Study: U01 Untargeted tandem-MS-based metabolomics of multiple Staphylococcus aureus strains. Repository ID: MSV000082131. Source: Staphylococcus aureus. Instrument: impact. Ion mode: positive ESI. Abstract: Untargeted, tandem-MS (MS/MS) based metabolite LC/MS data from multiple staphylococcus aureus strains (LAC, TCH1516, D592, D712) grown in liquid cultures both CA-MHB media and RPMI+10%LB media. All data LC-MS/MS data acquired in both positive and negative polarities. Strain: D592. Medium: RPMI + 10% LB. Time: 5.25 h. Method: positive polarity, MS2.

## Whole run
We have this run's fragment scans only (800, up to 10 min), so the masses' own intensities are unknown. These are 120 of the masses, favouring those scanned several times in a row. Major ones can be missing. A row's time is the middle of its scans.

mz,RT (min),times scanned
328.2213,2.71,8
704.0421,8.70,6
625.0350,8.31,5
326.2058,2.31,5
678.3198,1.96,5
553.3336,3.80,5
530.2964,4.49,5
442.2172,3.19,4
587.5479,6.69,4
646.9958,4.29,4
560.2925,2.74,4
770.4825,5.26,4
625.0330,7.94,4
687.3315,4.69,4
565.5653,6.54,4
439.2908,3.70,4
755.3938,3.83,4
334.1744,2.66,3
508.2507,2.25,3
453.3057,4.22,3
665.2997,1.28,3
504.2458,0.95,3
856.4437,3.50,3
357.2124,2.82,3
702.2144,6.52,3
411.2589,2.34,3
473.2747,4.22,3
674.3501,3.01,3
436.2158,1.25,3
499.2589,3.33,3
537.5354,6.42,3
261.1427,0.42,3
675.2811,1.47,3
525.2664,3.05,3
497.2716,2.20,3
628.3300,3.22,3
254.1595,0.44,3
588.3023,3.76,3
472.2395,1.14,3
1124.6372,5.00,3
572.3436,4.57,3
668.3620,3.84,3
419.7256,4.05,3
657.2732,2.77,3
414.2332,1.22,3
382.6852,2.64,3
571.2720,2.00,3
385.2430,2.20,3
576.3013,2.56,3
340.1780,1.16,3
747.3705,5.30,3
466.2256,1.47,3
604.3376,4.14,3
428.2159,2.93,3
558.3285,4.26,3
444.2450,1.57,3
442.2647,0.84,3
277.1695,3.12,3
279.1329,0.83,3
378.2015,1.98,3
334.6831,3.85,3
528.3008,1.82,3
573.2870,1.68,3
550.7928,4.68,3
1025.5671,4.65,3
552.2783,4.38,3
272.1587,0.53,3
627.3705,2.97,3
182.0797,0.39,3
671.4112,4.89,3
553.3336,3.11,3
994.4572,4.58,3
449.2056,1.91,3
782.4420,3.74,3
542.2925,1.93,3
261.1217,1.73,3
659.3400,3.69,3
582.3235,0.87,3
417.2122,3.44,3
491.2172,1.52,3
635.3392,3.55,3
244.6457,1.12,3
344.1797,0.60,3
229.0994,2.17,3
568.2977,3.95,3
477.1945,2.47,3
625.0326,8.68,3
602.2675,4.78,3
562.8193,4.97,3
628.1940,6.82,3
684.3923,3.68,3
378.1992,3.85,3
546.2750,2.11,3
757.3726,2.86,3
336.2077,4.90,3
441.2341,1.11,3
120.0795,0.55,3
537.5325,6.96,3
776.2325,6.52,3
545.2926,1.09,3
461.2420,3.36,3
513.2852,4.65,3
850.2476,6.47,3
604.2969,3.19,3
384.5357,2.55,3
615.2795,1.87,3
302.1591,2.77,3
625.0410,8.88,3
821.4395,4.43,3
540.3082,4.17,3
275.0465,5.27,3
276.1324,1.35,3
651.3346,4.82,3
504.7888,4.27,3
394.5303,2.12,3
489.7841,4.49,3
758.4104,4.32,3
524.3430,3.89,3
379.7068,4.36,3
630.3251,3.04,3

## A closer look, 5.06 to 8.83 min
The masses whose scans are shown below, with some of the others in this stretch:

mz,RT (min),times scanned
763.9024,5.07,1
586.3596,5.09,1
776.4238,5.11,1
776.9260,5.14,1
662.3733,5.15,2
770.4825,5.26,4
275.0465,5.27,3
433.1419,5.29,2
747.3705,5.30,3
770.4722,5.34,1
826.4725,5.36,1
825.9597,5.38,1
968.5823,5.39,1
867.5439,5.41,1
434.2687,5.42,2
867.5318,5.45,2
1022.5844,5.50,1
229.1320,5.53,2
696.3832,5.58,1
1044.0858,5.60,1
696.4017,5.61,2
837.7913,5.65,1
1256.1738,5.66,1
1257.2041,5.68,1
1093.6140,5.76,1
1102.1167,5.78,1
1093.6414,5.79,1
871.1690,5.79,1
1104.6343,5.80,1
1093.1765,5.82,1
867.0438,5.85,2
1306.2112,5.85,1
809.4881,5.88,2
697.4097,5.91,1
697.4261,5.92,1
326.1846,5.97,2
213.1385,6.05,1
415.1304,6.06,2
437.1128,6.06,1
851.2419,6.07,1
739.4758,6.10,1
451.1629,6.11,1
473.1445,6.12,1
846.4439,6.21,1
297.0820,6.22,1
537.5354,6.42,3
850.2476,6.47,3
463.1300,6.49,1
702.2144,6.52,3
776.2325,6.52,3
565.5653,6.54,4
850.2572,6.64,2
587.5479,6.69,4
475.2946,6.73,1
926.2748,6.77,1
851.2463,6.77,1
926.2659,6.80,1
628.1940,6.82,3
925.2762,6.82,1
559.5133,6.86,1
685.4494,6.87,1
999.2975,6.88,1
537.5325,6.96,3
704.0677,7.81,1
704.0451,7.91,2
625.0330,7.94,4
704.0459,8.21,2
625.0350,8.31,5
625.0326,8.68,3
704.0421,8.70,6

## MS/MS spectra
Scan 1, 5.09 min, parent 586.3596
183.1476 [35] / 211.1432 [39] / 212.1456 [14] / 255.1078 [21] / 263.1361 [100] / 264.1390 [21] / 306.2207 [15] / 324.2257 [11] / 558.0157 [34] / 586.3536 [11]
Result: Ion C31H48N5O6+, likely [M+H]+ of C31H47N5O6; structure open. This scan alone may not settle the call.
Peak assignments: 586.3536 C31H48N5O6+ precursor; 324.2257 C17H30N3O3+; 306.2207 C22H28N+; 255.1078 C10H15N4O4+; 211.1432 C11H19N2O2+; 183.1476 C10H19N2O+

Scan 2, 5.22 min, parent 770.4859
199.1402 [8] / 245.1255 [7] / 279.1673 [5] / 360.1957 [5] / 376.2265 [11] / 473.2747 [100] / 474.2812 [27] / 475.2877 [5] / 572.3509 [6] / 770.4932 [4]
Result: Ion C40H64N7O8+, likely [M+H]+ of C40H63N7O8; structure open. Class: Polypeptides.
Ranked candidates for C40H63N7O8 [M+H]+: CC(C)CC(NC(=O)C(Cc1ccccc1)NC(=O)C1CCCN1C(=O)C1CCCN1C(=O)C(NC(=O)C(NC(=O)C(N)C(C)C)C(C)C)C(C)C)C(=O)O (in silico) (15%); something else (85%)

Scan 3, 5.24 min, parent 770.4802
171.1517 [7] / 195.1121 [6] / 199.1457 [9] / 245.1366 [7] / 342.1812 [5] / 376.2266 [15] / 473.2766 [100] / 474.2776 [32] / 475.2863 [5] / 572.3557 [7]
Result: Ion C40H64N7O8+, likely [M+H]+ of C40H63N7O8; structure open. Class: Polypeptides.
Ranked candidates for C40H63N7O8 [M+H]+: CC(C)CC(NC(=O)C(Cc1ccccc1)NC(=O)C1CCCN1C(=O)C1CCCN1C(=O)C(NC(=O)C(NC(=O)C(N)C(C)C)C(C)C)C(C)C)C(=O)O (in silico) (15%); something else (85%)
Peak assignments: 199.1457 C15H19+; 195.1121 C10H15N2O2+

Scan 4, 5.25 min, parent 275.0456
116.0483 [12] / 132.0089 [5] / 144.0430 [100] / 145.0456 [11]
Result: Ion C13H11N2O3S+, likely [M+H]+ of C13H10N2O3S; structure open.
Ranked candidates for C13H10N2O3S [M+H]+: Indolokine A4, O=C(C1=NC(C(=O)O)CS1)c1c[nH]c2ccccc12 (49%); something else (51%)
Peak assignments: 144.0430 C9H6NO+; 116.0483 C8H6N+

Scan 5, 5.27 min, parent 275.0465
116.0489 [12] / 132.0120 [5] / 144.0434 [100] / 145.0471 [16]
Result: Ion C13H11N2O3S+, likely [M+H]+ of C13H10N2O3S; structure open.
Ranked candidates for C13H10N2O3S [M+H]+: Indolokine A4, O=C(C1=NC(C(=O)O)CS1)c1c[nH]c2ccccc12 (49%); something else (51%)
Peak assignments: 144.0434 C9H6NO+; 132.0120 C4H6NO2S+; 116.0489 C8H6N+

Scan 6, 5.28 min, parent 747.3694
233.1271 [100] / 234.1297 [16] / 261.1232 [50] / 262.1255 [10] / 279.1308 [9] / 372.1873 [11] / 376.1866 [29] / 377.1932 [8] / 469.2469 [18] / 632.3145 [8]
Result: Ion C39H51N6O9+, likely [M+H]+ of C39H50N6O9; structure open.
Peak assignments: 469.2469 C30H33N2O3+; 261.1232 C14H17N2O3+; 233.1271 C13H17N2O2+

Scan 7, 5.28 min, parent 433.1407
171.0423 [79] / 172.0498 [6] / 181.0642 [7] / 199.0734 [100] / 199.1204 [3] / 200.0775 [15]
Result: Tentatively CCOc1ccc2ccccc2c1C(=O)NC(C(=O)O)C1NC(C(=O)O)C(C)(C)S1 (C21H24N2O6S, [M+H]+).
Ranked candidates for C21H24N2O6S [M+H]+: CCOc1ccc2ccccc2c1C(=O)NC(C(=O)O)C1NC(C(=O)O)C(C)(C)S1 (69%); something else (31%)

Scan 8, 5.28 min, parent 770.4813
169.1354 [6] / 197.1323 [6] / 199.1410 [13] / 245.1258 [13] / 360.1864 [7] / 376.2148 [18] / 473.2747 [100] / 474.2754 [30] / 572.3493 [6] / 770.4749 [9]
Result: Ion C40H64N7O8+, likely [M+H]+ of C40H63N7O8; structure open. Class: Polypeptides.
Ranked candidates for C40H63N7O8 [M+H]+: CC(C)CC(NC(=O)C(Cc1ccccc1)NC(=O)C1CCCN1C(=O)C1CCCN1C(=O)C(NC(=O)C(NC(=O)C(N)C(C)C)C(C)C)C(C)C)C(=O)O (in silico) (15%); something else (85%)
Peak assignments: 770.4749 C40H64N7O8+ precursor; 360.1864 C14H26N5O6+; 197.1323 C15H17+

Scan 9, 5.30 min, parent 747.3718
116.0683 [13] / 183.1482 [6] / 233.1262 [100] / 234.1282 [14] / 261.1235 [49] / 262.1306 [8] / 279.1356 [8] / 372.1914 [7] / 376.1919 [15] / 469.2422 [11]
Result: Ion C39H51N6O9+, likely [M+H]+ of C39H50N6O9; structure open. Class: Polypeptides.
Peak assignments: 261.1235 C14H17N2O3+; 233.1262 C13H17N2O2+; 183.1482 C10H19N2O+

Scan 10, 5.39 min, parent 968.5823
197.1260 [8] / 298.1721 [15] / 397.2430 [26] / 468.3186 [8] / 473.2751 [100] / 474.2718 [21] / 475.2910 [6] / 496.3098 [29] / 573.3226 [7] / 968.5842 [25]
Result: Ion C49H78N9O11+, likely [M+H]+ of C49H77N9O11; structure open.
Ranked candidates for C49H77N9O11 [M+H]+: CC(C)CC(NC(=O)C(Cc1ccccc1)NC(=O)C1CCCN1C(=O)C1CCCN1C(=O)C(NC(=O)C(NC(=O)C(NC(=O)C1CCCN1C(=O)C(N)C(C)O)C(C)C)C(C)C)C(C)C)C(=O)O (38%); something else (62%)

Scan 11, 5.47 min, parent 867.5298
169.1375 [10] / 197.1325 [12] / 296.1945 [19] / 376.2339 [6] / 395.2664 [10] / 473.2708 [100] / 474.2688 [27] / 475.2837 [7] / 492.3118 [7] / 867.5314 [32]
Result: Ion C45H71N8O9+, likely [M+H]+ of C45H70N8O9; structure open. This scan alone may not settle the call.
Peak assignments: 867.5314 C45H71N8O9+ precursor; 296.1945 C15H26N3O3+; 197.1325 C15H17+

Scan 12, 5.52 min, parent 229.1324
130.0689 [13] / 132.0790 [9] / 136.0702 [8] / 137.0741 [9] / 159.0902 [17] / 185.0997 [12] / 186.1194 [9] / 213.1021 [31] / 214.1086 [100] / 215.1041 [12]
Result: Tentative composition C14H17N2O+.
Ranked candidates for C14H16N2O [M+H]+: 7-methoxy-1,2,3,4-tetrahydroacridin-9-amine, COc1ccc2nc3c(c(N)c2c1)CCCC3 (12%); Aureusimine B, CC(C)c1ncc(Cc2ccccc2)[nH]c1=O (8%); 3,4-diethyl-5-(pyridin-2-ylmethylidene)pyrrol-2-one, CCC1=C(CC)C(=Cc2ccccn2)NC1=O (3%); something else (77%)
Peak assignments: 213.1021 C13H13N2O+; 159.0902 C10H11N2+; 132.0790 C9H10N+

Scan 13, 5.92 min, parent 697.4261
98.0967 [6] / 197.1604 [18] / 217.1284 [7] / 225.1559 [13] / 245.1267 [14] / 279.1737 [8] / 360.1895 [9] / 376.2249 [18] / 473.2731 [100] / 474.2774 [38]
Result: Ion C37H57N6O7+, likely [M+H]+ of C37H56N6O7; structure open. Class: Polypeptides.
Peak assignments: 376.2249 C25H30NO2+; 360.1895 C19H26N3O4+; 245.1267 C14H17N2O2+; 225.1559 C7H21N4O4+; 217.1284 C8H17N4O3+; 98.0967 C6H12N+

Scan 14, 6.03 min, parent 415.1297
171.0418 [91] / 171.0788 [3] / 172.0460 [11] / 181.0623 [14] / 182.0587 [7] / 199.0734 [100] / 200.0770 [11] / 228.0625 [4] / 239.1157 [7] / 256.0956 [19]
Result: Neutral formula C21H22N2O5S ([M+H]+); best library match nafcillin, SMILES CCOc1ccc2ccccc2c1C(=O)NC1C(=O)N2C1SC(C)(C)C2C(=O)O. (Organic acids and derivatives / Carboxylic acids and derivatives).
Peak assignments: 256.0956 C15H14NO3+; 239.1157 C15H15N2O+; 182.0587 C12H8NO+

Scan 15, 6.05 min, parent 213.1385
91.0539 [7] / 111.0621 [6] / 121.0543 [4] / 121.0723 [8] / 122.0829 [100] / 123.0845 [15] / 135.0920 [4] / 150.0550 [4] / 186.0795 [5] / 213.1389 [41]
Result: Tentative composition C14H17N2+. This spectrum alone may not be enough to confirm it.
Peak assignments: 213.1389 C14H17N2+ precursor; 91.0539 C7H7+

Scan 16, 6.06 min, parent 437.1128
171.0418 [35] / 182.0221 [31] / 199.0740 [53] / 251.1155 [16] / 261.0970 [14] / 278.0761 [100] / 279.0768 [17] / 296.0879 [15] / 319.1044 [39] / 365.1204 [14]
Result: Elutes with scan 14, and together they fit one molecule, C21H22N2O5S, as [M+H]+ there and [M+Na]+ here. Tentatively nafcillin, CCOc1ccc2ccccc2c1C(O)=NC1C(=O)N2C1SC(C)(C)C2C(=O)O (C21H22N2O5S, [M+Na]+).
Ranked candidates for C21H22N2O5S [M+Na]+: nafcillin, CCOc1ccc2ccccc2c1C(O)=NC1C(=O)N2C1SC(C)(C)C2C(=O)O (61%); CCOc1ccc2ccccc2c1NC(=O)C1C(=O)N2C1SC(C)(C)C2C(=O)O (18%); something else (21%)
Peak assignments: 278.0761 C15H13NNaO3+; 261.0970 C15H14N2NaO+

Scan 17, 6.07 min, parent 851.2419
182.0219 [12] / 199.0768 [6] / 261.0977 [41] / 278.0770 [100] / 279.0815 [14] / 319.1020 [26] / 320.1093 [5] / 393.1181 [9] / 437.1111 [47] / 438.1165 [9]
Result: Elutes with scan 14, and together they fit one molecule, C21H22N2O5S, as [M+H]+ there and [2M+Na]+ here. The ion is then C42H44N4NaO10S2+.

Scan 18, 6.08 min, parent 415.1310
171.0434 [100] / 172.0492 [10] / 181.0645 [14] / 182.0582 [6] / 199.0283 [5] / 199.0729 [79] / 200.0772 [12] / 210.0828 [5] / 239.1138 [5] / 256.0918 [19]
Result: [M+H]+, C21H22N2O5S, CCOc1ccc2ccccc2c1C(=O)NC1C(=O)N2C1SC(C)(C)C2C(=O)O, nafcillin [level 2]. Belongs to Organic acids and derivatives / Carboxylic acids and derivatives.
Peak assignments: 182.0582 C12H8NO+

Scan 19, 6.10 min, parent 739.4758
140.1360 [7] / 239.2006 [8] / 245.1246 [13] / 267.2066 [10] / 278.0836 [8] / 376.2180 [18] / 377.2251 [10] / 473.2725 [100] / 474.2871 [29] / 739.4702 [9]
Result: Ion C40H63N6O7+, likely [M+H]+ of C40H62N6O7; structure open. This scan alone may not settle the call.
Peak assignments: 739.4702 C40H63N6O7+ precursor; 267.2066 C15H27N2O2+; 239.2006 C15H27O2+

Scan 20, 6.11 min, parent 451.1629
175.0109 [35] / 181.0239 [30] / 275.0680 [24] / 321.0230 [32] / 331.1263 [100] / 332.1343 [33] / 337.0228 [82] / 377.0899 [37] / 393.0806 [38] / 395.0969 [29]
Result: Precursor loses C4H8 to 395.0969. Formula candidates: C21H28N2O7P+, score 0.29.

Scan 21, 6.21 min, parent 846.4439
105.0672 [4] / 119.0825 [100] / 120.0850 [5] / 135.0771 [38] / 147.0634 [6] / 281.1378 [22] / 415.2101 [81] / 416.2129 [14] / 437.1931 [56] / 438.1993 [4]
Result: Tentative composition C48H64NO12+. Another ion of the same compound would help confirm this.
Peak assignments: 437.1931 C26H29O6+; 415.2101 C24H31O6+; 281.1378 C15H21O5+; 147.0634 C6H11O4+

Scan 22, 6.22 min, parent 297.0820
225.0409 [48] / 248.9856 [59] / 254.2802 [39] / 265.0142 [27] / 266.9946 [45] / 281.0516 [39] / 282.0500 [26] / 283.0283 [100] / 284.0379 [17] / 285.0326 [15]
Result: No confident match or formula.

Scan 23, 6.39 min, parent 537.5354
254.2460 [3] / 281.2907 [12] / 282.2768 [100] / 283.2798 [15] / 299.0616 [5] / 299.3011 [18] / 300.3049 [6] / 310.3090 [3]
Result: Tentatively N-[2-(hexadecanoylamino)ethyl]hexadecanamide, CCCCCCCCCCCCCCCC(=O)NCCNC(=O)CCCCCCCCCCCCCCC or a related isomer (C34H68N2O2, [M+H]+). Class: Fatty Acyls. This scan alone may not settle the call.
Peak assignments: 282.2768 C18H36NO+

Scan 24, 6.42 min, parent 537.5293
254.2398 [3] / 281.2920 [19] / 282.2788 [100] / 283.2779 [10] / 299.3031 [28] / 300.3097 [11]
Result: Tentatively N-[2-(hexadecanoylamino)ethyl]hexadecanamide, CCCCCCCCCCCCCCCC(=O)NCCNC(=O)CCCCCCCCCCCCCCC or a related isomer (C34H68N2O2, [M+H]+).
Peak assignments: 299.3031 C18H39N2O+; 282.2788 C18H36NO+; 281.2920 C18H37N2+

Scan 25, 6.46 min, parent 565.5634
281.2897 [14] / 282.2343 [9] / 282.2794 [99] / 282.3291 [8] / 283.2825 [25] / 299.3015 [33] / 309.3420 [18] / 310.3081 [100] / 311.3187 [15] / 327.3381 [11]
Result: Likely N-[2-(hexadecanoylamino)ethyl]octadecanamide, CCCCCCCCCCCCCCCCCC(=O)NCCNC(=O)CCCCCCCCCCCCCCC or a close isomer (C36H72N2O2, [M+H]+).
Peak assignments: 327.3381 C20H43N2O+; 310.3081 C20H40NO+; 282.2794 C18H36NO+

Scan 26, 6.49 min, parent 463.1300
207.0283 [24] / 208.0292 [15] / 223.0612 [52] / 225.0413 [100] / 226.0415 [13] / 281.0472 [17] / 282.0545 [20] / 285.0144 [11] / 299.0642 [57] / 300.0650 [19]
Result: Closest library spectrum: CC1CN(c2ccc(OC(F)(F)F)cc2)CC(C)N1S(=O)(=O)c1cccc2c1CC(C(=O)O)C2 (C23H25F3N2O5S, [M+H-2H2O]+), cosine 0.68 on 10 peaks; too weak to name it.

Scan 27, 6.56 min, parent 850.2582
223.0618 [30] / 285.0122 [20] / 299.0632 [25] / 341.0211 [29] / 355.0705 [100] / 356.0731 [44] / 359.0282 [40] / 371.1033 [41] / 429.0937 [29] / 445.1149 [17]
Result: Likely siloxane background ion.

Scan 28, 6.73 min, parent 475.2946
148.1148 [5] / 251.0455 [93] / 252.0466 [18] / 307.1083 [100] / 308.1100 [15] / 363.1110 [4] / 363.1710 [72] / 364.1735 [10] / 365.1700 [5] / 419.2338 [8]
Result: Ion C28H44O4P+, likely [M+H]+ of C28H43O4P; structure open.
Peak assignments: 419.2338 C24H36O4P+; 363.1710 C20H28O4P+; 307.1083 C16H20O4P+; 251.0455 C12H12O4P+

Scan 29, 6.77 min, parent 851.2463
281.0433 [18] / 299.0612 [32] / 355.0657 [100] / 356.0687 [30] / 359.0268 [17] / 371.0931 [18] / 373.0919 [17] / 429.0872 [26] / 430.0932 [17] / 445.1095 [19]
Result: Likely siloxane background ion.

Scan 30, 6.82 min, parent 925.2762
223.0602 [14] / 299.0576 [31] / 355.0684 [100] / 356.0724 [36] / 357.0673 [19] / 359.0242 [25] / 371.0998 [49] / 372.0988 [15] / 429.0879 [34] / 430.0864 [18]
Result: Likely siloxane background ion.

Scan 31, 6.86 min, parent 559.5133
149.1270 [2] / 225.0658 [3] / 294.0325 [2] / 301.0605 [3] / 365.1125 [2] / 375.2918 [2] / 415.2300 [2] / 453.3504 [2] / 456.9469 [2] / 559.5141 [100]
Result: Composition C34H68N2NaO2+; not identified further. Another ion of the same compound would help confirm this.

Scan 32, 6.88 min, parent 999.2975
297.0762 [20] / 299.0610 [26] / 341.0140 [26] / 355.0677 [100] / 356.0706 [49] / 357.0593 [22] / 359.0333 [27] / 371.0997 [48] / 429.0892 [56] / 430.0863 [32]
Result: Likely siloxane background ion.

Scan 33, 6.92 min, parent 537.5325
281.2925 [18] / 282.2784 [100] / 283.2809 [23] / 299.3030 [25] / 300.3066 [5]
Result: Tentatively N-[2-(hexadecanoylamino)ethyl]hexadecanamide, CCCCCCCCCCCCCCCC(=O)NCCNC(=O)CCCCCCCCCCCCCCC or a related isomer (C34H68N2O2, [M+H]+).
Peak assignments: 299.3030 C18H39N2O+; 282.2784 C18H36NO+; 281.2925 C18H37N2+

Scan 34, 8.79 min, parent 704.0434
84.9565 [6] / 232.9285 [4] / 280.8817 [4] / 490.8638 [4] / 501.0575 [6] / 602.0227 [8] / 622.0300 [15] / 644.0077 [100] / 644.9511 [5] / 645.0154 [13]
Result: The ion is best explained as C25H29BrFKNO14+.
Peak assignments: 645.0154 C23H27BrKO14+

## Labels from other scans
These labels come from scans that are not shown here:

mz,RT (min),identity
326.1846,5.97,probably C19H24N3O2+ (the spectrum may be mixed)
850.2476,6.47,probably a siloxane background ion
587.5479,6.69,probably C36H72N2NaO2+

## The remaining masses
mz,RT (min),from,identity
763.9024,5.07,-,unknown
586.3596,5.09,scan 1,probably C31H47N5O6 [M+H]+
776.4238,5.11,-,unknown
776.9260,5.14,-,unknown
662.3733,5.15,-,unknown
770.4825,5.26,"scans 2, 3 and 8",probably C40H63N7O8 [M+H]+
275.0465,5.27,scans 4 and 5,probably C13H10N2O3S [M+H]+
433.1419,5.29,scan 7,"tentatively CCOc1ccc2ccccc2c1C(=O)NC(C(=O)O)C1NC(C(=O)O)C(C)(C)S1, C21H24N2O6S [M+H]+"
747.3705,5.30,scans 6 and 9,probably C39H50N6O9 [M+H]+
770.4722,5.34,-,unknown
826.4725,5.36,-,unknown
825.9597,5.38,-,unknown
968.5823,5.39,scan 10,probably C49H77N9O11 [M+H]+
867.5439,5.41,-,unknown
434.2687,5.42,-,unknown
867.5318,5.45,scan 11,probably C45H70N8O9 [M+H]+
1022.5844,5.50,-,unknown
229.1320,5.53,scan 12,tentatively C14H17N2O+
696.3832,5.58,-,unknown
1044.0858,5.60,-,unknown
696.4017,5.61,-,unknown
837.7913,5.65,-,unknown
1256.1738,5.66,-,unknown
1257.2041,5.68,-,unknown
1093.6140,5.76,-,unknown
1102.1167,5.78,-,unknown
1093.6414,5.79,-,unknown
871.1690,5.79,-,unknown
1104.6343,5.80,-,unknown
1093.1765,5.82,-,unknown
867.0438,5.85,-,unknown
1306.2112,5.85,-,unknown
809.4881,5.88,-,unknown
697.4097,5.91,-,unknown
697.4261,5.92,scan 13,probably C37H56N6O7 [M+H]+
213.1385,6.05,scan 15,tentatively C14H17N2+
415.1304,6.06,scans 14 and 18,"putatively nafcillin, C21H22N2O5S [M+H]+"
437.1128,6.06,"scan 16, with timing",probably [M+Na]+ of the molecule that gives 415.1304 (putatively nafcillin)
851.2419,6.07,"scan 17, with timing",probably [2M+Na]+ of the molecule that gives 415.1304 (putatively nafcillin)
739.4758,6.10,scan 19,probably C40H62N6O7 [M+H]+
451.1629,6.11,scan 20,unknown
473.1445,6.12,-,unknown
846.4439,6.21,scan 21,tentatively C48H64NO12+
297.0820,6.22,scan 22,unknown
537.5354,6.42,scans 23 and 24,"tentatively N-[2-(hexadecanoylamino)ethyl]hexadecanamide or an isomer, C34H68N2O2 [M+H]+, usually a lab contaminant"
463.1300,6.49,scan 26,unknown
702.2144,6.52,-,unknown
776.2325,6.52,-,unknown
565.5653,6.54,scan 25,"likely N-[2-(hexadecanoylamino)ethyl]octadecanamide or an isomer, C36H72N2O2 [M+H]+, usually a lab contaminant"
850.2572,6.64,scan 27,probably a siloxane background ion
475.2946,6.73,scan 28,probably C28H43O4P [M+H]+
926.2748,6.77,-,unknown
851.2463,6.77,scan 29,probably a siloxane background ion
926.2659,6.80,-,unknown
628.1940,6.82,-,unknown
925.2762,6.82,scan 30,probably a siloxane background ion
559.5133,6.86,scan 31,probably C34H68N2NaO2+
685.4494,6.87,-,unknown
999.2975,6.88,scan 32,probably a siloxane background ion
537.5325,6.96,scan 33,"tentatively N-[2-(hexadecanoylamino)ethyl]hexadecanamide or an isomer, C34H68N2O2 [M+H]+, usually a lab contaminant"
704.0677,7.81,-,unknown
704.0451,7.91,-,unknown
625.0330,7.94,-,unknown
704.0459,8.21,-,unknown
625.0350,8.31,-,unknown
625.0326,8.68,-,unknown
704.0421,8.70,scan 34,C25H29BrFKNO14+

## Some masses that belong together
- At 6.06 min, 3 masses probably come from one molecule, putatively nafcillin (C21H22N2O5S): 415.1304 [M+H]+, 437.1128 [M+Na]+ and 851.2419 [2M+Na]+.